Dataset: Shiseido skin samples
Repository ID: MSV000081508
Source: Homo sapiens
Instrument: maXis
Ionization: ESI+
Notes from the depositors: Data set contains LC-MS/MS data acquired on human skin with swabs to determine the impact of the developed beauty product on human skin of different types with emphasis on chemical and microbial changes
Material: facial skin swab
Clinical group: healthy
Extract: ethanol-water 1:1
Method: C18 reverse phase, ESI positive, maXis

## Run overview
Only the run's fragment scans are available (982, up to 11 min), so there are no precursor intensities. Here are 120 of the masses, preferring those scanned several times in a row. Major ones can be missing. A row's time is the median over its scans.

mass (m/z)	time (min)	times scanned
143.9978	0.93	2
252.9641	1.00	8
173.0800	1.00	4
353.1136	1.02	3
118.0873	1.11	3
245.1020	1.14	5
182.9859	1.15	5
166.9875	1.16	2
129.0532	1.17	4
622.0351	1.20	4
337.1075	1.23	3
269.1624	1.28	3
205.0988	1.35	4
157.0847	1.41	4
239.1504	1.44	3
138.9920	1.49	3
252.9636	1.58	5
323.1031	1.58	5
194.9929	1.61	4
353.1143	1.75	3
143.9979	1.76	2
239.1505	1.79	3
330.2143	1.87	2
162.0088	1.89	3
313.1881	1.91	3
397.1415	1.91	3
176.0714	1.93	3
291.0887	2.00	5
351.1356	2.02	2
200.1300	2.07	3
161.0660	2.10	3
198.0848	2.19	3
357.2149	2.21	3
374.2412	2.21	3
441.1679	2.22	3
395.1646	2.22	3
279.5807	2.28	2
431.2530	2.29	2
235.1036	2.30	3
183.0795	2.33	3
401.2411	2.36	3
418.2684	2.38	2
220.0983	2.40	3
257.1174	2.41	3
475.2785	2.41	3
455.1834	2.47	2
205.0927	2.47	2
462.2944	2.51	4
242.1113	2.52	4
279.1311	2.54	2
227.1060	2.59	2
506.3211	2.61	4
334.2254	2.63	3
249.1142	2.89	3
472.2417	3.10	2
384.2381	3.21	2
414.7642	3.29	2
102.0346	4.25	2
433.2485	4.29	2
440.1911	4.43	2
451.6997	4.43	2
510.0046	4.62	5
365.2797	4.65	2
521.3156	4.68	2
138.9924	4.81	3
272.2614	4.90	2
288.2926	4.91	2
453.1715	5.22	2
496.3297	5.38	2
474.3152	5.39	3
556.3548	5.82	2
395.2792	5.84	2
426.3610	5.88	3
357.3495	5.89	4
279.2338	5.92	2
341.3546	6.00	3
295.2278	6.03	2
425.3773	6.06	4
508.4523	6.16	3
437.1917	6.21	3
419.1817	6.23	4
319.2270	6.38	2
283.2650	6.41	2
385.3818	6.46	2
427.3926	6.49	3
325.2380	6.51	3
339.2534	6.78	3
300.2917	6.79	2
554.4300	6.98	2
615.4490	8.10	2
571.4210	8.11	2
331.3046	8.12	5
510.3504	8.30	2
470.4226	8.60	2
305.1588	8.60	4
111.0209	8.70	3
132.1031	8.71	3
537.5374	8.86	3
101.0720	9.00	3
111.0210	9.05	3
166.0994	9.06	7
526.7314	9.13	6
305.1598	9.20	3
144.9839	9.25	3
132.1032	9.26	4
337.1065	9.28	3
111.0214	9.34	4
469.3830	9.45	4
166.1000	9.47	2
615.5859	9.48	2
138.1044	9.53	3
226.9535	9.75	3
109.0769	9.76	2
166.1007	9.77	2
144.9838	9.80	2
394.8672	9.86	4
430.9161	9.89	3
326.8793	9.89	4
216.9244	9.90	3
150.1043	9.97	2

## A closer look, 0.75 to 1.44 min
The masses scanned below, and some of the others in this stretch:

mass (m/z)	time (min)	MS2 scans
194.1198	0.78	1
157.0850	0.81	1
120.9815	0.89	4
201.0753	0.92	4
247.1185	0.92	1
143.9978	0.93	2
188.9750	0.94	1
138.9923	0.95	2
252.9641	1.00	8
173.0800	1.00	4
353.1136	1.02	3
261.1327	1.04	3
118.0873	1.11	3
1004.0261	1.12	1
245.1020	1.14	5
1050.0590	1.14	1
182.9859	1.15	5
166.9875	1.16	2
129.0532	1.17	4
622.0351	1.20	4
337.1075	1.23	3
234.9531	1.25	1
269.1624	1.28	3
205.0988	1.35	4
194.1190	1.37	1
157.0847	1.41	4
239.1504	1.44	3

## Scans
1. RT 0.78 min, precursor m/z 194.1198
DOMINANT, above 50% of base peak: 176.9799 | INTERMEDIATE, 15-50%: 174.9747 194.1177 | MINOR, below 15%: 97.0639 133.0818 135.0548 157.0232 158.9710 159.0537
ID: Likely inorganic or metal-containing ion.

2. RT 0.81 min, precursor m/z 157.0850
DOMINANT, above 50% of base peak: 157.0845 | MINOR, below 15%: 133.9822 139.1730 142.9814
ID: Likely inorganic or metal-containing ion. This scan alone may not settle the call.

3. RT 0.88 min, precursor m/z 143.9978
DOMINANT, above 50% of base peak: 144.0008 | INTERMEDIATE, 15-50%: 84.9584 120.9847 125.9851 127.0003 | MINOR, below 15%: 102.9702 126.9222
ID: Likely inorganic or metal-containing ion.

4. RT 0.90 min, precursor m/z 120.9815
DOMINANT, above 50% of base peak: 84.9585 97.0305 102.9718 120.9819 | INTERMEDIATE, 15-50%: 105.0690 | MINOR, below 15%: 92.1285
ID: Likely inorganic or metal-containing ion. This scan alone may not settle the call.

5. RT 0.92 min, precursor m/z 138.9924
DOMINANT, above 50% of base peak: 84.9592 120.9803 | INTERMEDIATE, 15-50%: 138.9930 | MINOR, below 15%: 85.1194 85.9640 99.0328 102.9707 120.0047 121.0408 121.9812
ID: Likely calcium adduct ion: CaCH7O5+.

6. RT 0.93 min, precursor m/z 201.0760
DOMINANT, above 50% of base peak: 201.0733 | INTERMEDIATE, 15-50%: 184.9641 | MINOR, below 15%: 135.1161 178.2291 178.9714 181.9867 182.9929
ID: Likely inorganic or metal-containing ion. This scan alone may not settle the call.

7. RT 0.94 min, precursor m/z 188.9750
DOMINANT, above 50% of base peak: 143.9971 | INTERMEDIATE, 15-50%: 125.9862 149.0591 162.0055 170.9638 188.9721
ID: Likely calcium adduct ion: CaC4H6N2O2Cl+.

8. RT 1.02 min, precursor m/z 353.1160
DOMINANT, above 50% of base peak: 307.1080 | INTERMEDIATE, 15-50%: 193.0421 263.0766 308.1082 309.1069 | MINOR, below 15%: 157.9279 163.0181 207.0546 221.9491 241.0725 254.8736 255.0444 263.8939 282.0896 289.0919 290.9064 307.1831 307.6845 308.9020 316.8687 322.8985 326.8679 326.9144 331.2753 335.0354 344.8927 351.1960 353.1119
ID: Precursor loses CH2O2 to 307.1080. Candidate ion formulas, none certain: C16H21N2O5S+ 0.37; C19H17N2O5+ 0.23. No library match.

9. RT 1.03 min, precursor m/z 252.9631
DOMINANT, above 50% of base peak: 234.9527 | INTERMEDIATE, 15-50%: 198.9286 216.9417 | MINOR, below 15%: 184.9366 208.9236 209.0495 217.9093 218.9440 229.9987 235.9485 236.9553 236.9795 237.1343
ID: Likely inorganic or metal-containing ion.

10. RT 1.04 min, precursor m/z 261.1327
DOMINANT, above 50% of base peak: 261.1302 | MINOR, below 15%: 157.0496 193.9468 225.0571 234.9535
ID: Ion formula probably C10H22NaO6+. This ion alone may not settle the call.

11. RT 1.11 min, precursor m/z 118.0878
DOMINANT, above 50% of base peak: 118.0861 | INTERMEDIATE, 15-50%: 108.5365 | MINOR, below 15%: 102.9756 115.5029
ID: Ion formula probably C5H12NO2+. This scan alone may not settle the call.

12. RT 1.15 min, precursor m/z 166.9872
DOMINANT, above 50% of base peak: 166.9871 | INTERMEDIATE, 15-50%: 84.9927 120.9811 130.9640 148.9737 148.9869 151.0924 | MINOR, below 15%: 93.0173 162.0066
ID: Likely inorganic or metal-containing ion. This scan alone may not settle the call.

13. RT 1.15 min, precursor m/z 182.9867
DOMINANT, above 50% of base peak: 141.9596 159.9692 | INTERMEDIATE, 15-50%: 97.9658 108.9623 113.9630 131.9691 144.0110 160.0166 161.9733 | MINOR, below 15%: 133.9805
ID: Likely inorganic or metal-containing ion.

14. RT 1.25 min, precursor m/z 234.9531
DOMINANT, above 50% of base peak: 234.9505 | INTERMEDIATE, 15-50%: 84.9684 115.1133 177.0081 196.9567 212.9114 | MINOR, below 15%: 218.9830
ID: Likely inorganic or metal-containing ion. This scan alone may not settle the call.

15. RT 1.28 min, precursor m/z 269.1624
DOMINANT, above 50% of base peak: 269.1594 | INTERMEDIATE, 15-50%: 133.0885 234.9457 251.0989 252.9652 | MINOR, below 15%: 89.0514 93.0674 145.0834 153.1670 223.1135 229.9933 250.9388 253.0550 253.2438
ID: Ion formula probably C11H25O7+. This scan alone may not settle the call. Some main peaks are unassigned, so the spectrum may be mixed.

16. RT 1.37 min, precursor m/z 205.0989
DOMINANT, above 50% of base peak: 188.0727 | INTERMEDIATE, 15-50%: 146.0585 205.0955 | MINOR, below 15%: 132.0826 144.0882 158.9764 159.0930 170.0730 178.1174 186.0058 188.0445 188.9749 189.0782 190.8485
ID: [M+H]+ of C11H12N2O2, probably Tryptophan, NC(Cc1c[nH]c2ccccc12)C(=O)O. Likely class: Indoles and derivatives.
Peak formulas, by exact mass:
- 132.0826 C9H10N+ from *Cc1c[nH]c2ccccc12
- 146.0585 C9H8NO+
- 159.0930 C10H11N2+ tryptophan immonium
- 188.0727 C11H10NO2+
- 205.0955 precursor
Possible structures for C11H12N2O2 [M+H]+ (probability):
- Tryptophan, NC(Cc1c[nH]c2ccccc12)C(=O)O, p=0.72
- 2-(1H-indol-3-ylmethylamino)acetic acid, O=C(O)CNCc1c[nH]c2ccccc12, p=0.05
- not listed, p=0.23

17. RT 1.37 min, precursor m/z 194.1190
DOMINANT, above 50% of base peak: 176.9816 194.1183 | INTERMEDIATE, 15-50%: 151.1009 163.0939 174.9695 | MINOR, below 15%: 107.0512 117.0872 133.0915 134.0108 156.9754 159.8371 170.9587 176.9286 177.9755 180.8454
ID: Likely inorganic or metal-containing ion. This scan alone may not settle the call.

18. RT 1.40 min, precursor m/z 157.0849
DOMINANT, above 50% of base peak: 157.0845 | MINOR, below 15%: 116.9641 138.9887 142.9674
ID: Ion formula probably C6H14NaO3+. This scan alone may not settle the call.

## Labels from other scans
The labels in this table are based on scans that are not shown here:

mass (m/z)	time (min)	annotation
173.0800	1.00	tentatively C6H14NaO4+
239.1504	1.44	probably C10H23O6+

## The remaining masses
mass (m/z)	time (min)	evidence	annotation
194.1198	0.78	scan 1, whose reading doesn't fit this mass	unassigned
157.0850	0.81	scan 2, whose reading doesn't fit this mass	unassigned
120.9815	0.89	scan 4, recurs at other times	probably an inorganic or metal-containing ion (perhaps background, or a peak's tail)
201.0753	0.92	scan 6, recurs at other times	probably an inorganic or metal-containing ion (perhaps background, or a peak's tail)
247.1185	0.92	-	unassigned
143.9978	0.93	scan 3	probably an inorganic or metal-containing ion
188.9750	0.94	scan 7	probably a calcium adduct ion
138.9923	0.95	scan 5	probably a calcium adduct ion
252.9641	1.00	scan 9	probably an inorganic or metal-containing ion
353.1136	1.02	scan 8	unassigned
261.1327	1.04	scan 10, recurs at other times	tentatively C10H22NaO6+ (perhaps background, or a peak's tail)
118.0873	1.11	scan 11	tentatively C5H12NO2+
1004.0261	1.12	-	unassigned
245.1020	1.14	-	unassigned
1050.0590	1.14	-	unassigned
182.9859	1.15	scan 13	probably an inorganic or metal-containing ion
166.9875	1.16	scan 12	probably an inorganic or metal-containing ion
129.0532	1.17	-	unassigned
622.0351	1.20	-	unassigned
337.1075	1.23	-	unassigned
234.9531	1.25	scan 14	probably an inorganic or metal-containing ion
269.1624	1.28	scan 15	tentatively C11H25O7+ (the spectrum may be mixed)
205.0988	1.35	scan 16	likely Tryptophan, C11H12N2O2 [M+H]+
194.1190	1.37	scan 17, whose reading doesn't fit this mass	unassigned
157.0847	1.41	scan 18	tentatively C6H14NaO3+